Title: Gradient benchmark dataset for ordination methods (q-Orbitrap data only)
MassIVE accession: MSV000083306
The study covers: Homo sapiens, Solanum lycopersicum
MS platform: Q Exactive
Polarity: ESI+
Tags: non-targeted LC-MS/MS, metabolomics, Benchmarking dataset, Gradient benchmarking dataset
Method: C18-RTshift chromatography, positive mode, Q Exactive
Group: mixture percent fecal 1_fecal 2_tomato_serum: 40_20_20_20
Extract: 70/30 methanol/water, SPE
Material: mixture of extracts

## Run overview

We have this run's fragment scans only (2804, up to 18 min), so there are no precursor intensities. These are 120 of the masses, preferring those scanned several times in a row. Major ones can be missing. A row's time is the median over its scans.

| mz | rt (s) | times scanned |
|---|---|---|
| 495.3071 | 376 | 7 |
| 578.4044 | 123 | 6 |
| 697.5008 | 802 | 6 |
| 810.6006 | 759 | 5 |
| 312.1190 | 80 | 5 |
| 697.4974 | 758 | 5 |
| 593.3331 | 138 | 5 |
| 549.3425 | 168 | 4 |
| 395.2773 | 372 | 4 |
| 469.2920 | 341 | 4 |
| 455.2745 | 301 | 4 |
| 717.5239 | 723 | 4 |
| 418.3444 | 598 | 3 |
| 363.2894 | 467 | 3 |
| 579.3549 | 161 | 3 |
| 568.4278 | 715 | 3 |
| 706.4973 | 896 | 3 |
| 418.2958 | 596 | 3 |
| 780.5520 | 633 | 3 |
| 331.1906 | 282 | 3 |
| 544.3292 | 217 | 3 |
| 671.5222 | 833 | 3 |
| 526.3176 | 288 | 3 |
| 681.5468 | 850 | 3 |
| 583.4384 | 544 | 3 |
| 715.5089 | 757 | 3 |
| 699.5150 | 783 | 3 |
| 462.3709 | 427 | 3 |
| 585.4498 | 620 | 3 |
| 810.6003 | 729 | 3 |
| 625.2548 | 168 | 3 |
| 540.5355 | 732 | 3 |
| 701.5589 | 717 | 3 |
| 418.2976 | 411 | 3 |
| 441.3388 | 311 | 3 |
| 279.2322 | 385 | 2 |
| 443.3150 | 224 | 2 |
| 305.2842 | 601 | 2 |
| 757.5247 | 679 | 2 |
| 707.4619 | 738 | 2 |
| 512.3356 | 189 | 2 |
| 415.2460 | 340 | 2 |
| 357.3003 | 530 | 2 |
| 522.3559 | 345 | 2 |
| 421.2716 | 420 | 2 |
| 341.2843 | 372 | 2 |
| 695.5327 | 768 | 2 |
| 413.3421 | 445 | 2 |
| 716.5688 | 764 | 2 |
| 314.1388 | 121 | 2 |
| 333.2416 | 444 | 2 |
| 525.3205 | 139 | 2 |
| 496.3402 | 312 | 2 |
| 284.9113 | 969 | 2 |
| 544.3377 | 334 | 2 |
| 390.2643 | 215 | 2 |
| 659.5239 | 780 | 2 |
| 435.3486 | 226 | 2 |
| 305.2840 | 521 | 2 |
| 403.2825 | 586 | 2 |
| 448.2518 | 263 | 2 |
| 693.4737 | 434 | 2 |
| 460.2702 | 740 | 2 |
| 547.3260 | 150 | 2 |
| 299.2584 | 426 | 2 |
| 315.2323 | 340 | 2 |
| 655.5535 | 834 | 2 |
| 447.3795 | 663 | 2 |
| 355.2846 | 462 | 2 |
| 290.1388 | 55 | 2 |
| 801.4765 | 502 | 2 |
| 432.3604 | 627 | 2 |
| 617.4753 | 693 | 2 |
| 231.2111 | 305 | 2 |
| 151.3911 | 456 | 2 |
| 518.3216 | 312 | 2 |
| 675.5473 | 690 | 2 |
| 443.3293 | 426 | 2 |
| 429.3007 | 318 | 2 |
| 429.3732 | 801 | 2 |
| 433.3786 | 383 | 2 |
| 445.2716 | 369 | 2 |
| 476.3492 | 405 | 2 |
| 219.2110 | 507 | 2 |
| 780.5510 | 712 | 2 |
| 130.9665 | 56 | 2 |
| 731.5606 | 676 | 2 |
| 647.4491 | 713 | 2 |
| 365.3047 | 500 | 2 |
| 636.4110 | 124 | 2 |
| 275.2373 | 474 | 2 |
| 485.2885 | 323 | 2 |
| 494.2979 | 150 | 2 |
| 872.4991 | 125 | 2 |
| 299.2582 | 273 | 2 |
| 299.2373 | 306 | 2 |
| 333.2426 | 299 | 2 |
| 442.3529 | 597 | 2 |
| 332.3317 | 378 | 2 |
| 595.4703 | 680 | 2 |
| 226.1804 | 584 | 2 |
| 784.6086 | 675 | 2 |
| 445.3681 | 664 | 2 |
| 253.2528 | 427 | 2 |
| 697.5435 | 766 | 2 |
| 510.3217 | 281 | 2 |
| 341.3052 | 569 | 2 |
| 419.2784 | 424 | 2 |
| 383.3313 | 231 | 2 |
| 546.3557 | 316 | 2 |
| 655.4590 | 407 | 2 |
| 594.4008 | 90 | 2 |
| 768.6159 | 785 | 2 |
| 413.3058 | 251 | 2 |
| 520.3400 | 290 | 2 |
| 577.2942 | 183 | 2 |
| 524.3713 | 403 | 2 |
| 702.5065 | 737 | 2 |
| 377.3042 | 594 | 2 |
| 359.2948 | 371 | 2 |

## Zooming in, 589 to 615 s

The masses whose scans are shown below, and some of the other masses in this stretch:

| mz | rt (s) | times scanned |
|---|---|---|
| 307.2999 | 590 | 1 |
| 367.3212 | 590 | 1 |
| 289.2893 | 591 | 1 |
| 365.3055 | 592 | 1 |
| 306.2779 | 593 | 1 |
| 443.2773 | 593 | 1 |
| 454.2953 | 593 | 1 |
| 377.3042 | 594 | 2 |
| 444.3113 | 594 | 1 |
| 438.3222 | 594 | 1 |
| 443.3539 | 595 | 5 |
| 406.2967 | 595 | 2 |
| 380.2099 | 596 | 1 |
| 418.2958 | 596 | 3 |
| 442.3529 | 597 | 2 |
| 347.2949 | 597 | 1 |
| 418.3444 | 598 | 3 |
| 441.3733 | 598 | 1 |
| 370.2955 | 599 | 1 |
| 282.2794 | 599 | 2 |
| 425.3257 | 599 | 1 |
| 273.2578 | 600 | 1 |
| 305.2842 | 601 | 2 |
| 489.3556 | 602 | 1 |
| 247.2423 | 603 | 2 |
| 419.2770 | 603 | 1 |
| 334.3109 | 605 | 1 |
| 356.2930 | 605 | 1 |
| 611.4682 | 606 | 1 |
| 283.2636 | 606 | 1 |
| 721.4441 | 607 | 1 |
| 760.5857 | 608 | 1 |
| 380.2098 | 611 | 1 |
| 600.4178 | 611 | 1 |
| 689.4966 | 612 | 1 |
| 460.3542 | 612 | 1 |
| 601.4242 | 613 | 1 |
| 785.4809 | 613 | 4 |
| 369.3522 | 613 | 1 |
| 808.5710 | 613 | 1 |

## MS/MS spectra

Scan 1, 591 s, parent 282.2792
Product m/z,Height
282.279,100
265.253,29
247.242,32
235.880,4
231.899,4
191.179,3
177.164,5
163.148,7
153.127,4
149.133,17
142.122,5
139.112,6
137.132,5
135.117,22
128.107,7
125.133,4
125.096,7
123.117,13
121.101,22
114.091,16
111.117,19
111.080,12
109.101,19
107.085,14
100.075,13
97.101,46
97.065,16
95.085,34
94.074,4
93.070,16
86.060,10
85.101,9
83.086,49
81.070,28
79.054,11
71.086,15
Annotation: A weak lead: FA 18:1 amide, C18H35NO, [M+H]+.
Peak assignments: 71.086 = C5H11+ | 79.054 = C6H7+ | 81.070 = C6H9+ | 83.086 = C6H11+ | 85.101 = C6H13+ | 86.060 = C4H8NO+ | 93.070 = C7H9+ | 95.085 = C7H11+ | 97.065 = C6H9O+ | 97.101 = C7H13+ | 100.075 = C5H10NO+ | 107.085 = C8H11+ | 109.101 = C8H13+ | 111.080 = C7H11O+ | 111.117 = C8H15+ | 114.091 = C6H12NO+ | 125.096 = C8H13O+ | 125.133 = C9H17+ | 128.107 = C7H14NO+ | 137.132 = C10H17+ | 139.112 = C9H15O+ | 142.122 = C8H16NO+ | 149.133 = C11H17+ | 153.127 = C10H17O+ | 247.242 = C18H31+ (loss of H2O + NH3) | 265.253 = C18H33O+ (loss of NH3) | 282.279 = precursor

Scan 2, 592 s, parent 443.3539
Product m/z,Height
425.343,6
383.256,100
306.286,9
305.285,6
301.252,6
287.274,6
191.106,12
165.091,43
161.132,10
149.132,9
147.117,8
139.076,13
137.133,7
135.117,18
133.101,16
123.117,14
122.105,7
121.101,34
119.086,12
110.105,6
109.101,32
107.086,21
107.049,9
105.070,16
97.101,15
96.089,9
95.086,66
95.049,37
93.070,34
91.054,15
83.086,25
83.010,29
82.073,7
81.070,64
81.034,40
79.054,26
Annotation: Tentative composition C29H47O3+. A better scan would help confirm this.
Peak assignments: 79.054 = C6H7+ | 81.034 = C5H5O+ | 81.070 = C6H9+ | 83.086 = C6H11+ | 91.054 = C7H7+ | 93.070 = C7H9+ | 95.049 = C6H7O+ | 95.086 = C7H11+ | 97.101 = C7H13+ | 105.070 = C8H9+ | 107.049 = C7H7O+ | 107.086 = C8H11+ | 109.101 = C8H13+ | 119.086 = C9H11+ | 137.133 = C10H17+ | 139.076 = C8H11O2+ | 147.117 = C11H15+ | 149.132 = C11H17+ | 161.132 = C12H17+ | 165.091 = C10H13O2+ | 191.106 = C12H15O2+ | 287.274 = C21H35+ | 301.252 = C21H33O+ | 305.285 = C21H37O+ | 425.343 = C29H45O2+ (loss of H2O)

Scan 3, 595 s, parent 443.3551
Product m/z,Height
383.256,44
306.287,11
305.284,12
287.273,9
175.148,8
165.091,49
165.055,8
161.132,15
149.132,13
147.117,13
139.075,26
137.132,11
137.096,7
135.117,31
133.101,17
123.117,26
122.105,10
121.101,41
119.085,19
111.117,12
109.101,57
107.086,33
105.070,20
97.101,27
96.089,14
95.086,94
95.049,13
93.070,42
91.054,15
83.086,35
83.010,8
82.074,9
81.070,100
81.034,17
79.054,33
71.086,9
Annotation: C25H48NO5+; most likely C25H44O5 as [M+NH4]+. No structure assigned. What was isolated is the M+1 isotope of that ion.

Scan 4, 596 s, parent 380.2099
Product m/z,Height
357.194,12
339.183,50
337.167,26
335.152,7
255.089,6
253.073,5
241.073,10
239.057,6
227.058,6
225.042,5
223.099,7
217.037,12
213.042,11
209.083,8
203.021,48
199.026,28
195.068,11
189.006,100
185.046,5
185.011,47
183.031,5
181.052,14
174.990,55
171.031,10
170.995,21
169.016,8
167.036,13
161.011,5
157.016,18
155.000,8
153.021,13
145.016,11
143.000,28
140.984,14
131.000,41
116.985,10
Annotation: Likely metal adduct ion.

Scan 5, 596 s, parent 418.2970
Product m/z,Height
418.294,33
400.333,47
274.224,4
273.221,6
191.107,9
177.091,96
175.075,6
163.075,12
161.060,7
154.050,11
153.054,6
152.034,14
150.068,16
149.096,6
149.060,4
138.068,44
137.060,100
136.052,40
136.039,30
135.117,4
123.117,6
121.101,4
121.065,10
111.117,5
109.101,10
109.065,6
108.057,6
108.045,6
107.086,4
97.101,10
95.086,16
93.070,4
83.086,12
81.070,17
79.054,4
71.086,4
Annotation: Fragments with one fitting formula: 154.050 C7H8NO3+, 153.054 C8H9O3+, 149.096 C10H13O+, 121.065 C8H9O+, 109.101 C8H13+, 109.065 C7H9O+, 108.045 C6H6NO+, 97.101 C7H13+, 95.086 C7H11+, 83.086 C6H11+, 81.070 C6H9+. No formula scored well. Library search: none.

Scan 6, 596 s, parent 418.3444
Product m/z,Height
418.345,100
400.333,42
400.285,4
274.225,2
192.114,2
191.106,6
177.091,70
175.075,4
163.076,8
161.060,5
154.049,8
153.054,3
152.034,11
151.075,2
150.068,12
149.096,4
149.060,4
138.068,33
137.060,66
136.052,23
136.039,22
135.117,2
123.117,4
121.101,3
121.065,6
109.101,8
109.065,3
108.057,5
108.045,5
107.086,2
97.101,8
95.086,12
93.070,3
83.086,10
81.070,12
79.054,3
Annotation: Mass differences fit H2O to 400.333. Fragments with one fitting formula: 149.096 C10H13O+, 137.060 C8H9O2+, 121.065 C8H9O+, 109.101 C8H13+, 108.045 C6H6NO+, 97.101 C7H13+, 95.086 C7H11+, 83.086 C6H11+, 81.070 C6H9+. Candidate ion formulas, none certain: C23H49NO3P+ 0.14. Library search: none.

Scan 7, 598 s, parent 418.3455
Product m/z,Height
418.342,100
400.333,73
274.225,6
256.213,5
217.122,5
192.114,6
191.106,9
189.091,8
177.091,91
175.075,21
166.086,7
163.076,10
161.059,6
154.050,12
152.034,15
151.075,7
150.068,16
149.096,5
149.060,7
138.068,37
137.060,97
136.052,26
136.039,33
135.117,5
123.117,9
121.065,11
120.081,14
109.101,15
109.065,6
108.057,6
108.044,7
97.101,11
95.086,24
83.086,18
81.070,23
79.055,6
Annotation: Candidate ion formulas, none certain: C23H49NO3P+ 0.59. Top candidate: [M+H]+ of C23H48NO3P. Assuming C23H49NO3P+: assigned product ions: 120.081 C8H10N+, 109.101 C8H13+, 97.101 C7H13+, 95.086 C7H11+, 83.086 C6H11+, 81.070 C6H9+, 79.055 C6H7+. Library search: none.

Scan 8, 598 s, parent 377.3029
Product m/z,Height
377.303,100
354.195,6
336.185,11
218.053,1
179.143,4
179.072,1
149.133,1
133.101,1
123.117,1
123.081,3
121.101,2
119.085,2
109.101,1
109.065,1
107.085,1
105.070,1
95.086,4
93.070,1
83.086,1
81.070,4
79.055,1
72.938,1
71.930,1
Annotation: Fragments with one fitting formula: 149.133 C11H17+, 123.081 C8H11O+, 119.085 C9H11+, 109.101 C8H13+, 109.065 C7H9O+, 107.085 C8H11+, 105.070 C8H9+, 95.086 C7H11+, 93.070 C7H9+, 83.086 C6H11+, 81.070 C6H9+, 79.055 C6H7+. No formula scored well. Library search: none.

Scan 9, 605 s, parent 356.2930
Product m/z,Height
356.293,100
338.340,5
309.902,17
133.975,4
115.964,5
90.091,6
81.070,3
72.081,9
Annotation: Composition C22H39NNaO+; not identified further. This ion alone may not settle the call.

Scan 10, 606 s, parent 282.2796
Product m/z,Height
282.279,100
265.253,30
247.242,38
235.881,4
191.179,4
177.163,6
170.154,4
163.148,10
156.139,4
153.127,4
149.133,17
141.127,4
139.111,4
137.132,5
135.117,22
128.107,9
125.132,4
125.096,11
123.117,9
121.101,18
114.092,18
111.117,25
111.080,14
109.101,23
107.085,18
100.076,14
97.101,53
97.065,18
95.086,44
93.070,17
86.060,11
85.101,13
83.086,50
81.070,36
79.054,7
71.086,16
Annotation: A weak lead: FA 18:1 amide, C18H35NO, [M+H]+.
Peak assignments: 71.086 = C5H11+ | 79.054 = C6H7+ | 81.070 = C6H9+ | 83.086 = C6H11+ | 85.101 = C6H13+ | 86.060 = C4H8NO+ | 93.070 = C7H9+ | 95.086 = C7H11+ | 97.065 = C6H9O+ | 97.101 = C7H13+ | 100.076 = C5H10NO+ | 107.085 = C8H11+ | 109.101 = C8H13+ | 111.080 = C7H11O+ | 111.117 = C8H15+ | 114.092 = C6H12NO+ | 125.096 = C8H13O+ | 125.132 = C9H17+ | 128.107 = C7H14NO+ | 137.132 = C10H17+ | 139.111 = C9H15O+ | 141.127 = C9H17O+ | 149.133 = C11H17+ | 153.127 = C10H17O+ | 156.139 = C9H18NO+ | 170.154 = C10H20NO+ | 247.242 = C18H31+ (loss of H2O + NH3) | 265.253 = C18H33O+ (loss of NH3) | 282.279 = precursor

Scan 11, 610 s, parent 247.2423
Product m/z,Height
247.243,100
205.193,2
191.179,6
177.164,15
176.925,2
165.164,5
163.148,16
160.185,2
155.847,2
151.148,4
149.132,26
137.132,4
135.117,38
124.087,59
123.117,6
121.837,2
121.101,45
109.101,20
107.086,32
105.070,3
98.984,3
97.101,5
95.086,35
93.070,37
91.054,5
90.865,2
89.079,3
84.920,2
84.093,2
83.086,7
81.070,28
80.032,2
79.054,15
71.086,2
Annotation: Composition C18H31+; not identified further. Possibly formed in the source.
Peak assignments: 71.086 = C5H11+ | 79.054 = C6H7+ | 81.070 = C6H9+ | 83.086 = C6H11+ | 91.054 = C7H7+ | 93.070 = C7H9+ | 95.086 = C7H11+ | 97.101 = C7H13+ | 105.070 = C8H9+ | 107.086 = C8H11+ | 109.101 = C8H13+ | 137.132 = C10H17+ | 149.132 = C11H17+ (loss of C7H14) | 151.148 = C11H19+ (loss of C7H12) | 163.148 = C12H19+ (loss of C6H12) | 165.164 = C12H21+ (loss of C6H10) | 177.164 = C13H21+ (loss of C5H10) | 191.179 = C14H23+ (loss of C4H8) | 247.243 = precursor

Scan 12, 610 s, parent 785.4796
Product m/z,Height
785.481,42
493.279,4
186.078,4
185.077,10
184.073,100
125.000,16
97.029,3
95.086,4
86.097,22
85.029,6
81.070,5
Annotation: Fragments with one fitting formula: 86.097 C5H12N+, 85.029 C4H5O2+. No formula scored well. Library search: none.

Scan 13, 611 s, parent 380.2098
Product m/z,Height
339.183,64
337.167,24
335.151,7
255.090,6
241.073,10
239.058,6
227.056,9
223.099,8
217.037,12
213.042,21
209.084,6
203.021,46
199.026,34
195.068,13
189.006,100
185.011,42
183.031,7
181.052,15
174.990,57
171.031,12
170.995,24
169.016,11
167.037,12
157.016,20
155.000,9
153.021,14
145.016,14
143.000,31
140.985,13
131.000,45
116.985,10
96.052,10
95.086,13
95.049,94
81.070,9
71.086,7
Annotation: Likely metal adduct ion.

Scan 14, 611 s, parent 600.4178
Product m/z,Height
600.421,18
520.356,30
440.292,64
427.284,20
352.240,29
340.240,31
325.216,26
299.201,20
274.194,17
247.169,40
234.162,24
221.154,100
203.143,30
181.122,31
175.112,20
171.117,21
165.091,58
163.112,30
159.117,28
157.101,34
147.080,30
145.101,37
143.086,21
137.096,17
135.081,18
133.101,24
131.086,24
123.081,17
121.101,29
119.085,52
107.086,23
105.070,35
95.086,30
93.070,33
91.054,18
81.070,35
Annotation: Fragments with one fitting formula: 171.117 C13H15+, 165.091 C10H13O2+, 163.112 C11H15O+, 159.117 C12H15+, 157.101 C12H13+, 145.101 C11H13+, 143.086 C11H11+, 137.096 C9H13O+, 135.081 C9H11O+, 131.086 C10H11+, 123.081 C8H11O+, 119.085 C9H11+, 107.086 C8H11+, 105.070 C8H9+, 95.086 C7H11+, 93.070 C7H9+, 91.054 C7H7+, 81.070 C6H9+. Possible markers: 91.054 (benzyl or tropylium). Candidate ion formulas, none certain: C36H59NO4P+ 0.22. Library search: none.

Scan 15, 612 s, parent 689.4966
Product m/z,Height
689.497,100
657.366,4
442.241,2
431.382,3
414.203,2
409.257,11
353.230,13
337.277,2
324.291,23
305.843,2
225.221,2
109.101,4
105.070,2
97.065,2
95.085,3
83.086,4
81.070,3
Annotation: C39H70NaO8+; most likely C39H70O8 as [M+Na]+. No structure assigned. A better scan would help confirm this.
Peak assignments: 81.070 = C6H9+ | 83.086 = C6H11+ | 95.085 = C7H11+ | 97.065 = C6H9O+ | 105.070 = C8H9+ | 109.101 = C8H13+ | 225.221 = C15H29O+ | 353.230 = C18H34NaO5+ | 409.257 = C21H38NaO6+ | 689.497 = precursor

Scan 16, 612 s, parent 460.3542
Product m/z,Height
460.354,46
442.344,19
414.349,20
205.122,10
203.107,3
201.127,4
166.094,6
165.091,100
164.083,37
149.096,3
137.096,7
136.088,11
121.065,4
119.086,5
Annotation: Mass differences fit H2O to 442.344, CH2O2 to 414.349. Candidate ion formulas, none certain: C27H46N3O3+ 0.88; C25H51NO4P+ 0.11. Top candidate: [M+H]+ of C27H45N3O3. Assuming C27H46N3O3+: assigned product ions: 442.344 C27H44N3O2+, 414.349 C26H44N3O+, 205.122 C13H17O2+, 165.091 C10H13O2+, 137.096 C9H13O+, 121.065 C8H9O+, 119.086 C9H11+. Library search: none.

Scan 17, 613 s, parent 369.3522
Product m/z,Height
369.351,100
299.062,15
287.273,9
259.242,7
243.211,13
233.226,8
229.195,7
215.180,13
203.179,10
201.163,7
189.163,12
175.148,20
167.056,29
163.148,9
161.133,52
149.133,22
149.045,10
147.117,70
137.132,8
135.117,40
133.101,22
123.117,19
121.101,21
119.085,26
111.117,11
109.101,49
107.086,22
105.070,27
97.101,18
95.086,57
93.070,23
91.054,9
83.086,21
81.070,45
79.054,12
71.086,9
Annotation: [M+H-2H2O]+ of C27H48O2; a weak lead is 5-beta-cholestan-3-beta,6-beta-diol, CC(C)CCCC(C)C1CCC2C3CC(O)C4CC(O)CCC4(C)C3CCC12C or something close to it. Class: Steroids and steroid derivatives.
Peak assignments: 71.086 = C5H11+ | 79.054 = C6H7+ | 81.070 = C6H9+ | 83.086 = C6H11+ | 91.054 = C7H7+ | 93.070 = C7H9+ | 95.086 = C7H11+ | 97.101 = C7H13+ | 105.070 = C8H9+ | 107.086 = C8H11+ | 109.101 = C8H13+ | 111.117 = C8H15+ | 119.085 = C9H11+ | 137.132 = C10H17+ | 147.117 = C11H15+ | 149.133 = C11H17+ | 161.133 = C12H17+ | 163.148 = C12H19+ | 175.148 = C13H19+ | 201.163 = C15H21+ | 203.179 = C15H23+ | 215.180 = C16H23+ | 229.195 = C17H25+ | 233.226 = C17H29+ | 243.211 = C18H27+ | 259.242 = C19H31+ | 287.273 = C21H35+ (loss of C6H10) | 369.351 = precursor

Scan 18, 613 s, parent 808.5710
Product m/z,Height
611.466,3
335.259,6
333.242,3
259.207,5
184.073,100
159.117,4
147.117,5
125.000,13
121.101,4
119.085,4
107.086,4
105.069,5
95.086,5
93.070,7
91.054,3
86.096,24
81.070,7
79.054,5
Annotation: C42H83NO11P+; most likely C42H82NO11P as [M+H]+. No structure assigned. Class: Glycerophospholipids.
Peak assignments: 79.054 = C6H7+ | 81.070 = C6H9+ | 86.096 = C5H12N+ | 93.070 = C7H9+ | 95.086 = C7H11+ | 105.069 = C8H9+ | 107.086 = C8H11+ | 119.085 = C9H11+ | 125.000 = C2H6O4P+ | 147.117 = C11H15+ | 184.073 = C5H15NO4P+ | 335.259 = C21H35O3+

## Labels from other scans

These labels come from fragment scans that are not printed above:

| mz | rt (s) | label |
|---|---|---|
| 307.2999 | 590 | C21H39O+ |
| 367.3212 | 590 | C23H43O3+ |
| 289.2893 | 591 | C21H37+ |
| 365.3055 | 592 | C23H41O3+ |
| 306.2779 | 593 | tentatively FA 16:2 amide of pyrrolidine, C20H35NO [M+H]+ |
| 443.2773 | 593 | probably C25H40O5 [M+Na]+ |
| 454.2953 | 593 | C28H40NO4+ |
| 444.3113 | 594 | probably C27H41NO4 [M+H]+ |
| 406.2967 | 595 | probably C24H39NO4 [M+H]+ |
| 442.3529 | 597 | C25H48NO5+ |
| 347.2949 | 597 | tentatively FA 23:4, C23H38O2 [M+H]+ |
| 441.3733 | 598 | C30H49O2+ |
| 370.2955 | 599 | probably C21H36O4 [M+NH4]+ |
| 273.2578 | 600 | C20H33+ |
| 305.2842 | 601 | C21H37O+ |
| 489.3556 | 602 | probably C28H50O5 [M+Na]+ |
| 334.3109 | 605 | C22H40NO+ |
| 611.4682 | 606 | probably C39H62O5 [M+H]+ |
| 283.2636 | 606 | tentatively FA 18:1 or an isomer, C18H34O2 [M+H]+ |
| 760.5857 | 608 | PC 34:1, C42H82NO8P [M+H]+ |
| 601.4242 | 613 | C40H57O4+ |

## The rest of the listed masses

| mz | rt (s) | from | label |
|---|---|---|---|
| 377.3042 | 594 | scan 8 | not assigned |
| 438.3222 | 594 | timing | probably [M+NH4]+ of the molecule that gives 443.2773 (C25H40O5) |
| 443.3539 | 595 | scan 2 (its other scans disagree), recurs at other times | tentatively C29H47O3+ (perhaps background, or a peak's tail) |
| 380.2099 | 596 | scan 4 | probably a metal adduct ion |
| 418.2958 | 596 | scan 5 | not assigned |
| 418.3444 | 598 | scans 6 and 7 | not assigned |
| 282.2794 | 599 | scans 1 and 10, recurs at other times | tentatively FA 18:1 amide, C18H35NO [M+H]+, usually a lab contaminant (perhaps background, or a peak's tail) |
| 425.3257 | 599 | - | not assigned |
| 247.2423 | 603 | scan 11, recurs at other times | C18H31+ (perhaps background, or a peak's tail) |
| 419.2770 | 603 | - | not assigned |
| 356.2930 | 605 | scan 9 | probably C22H39NNaO+ |
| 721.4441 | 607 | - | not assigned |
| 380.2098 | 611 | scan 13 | probably a metal adduct ion |
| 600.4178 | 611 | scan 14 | not assigned |
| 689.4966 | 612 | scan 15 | probably C39H70O8 [M+Na]+ |
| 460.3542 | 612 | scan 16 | not assigned |
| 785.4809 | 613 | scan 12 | not assigned |
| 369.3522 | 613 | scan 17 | tentatively 5-beta-cholestan-3-beta,6-beta-diol or an isomer, C27H48O2 [M+H-2H2O]+ |
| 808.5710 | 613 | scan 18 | probably C42H82NO11P [M+H]+ |

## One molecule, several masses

- At 593 s, 2 masses probably come from one molecule, C25H40O5: 443.2773 [M+Na]+ and 438.3222 [M+NH4]+.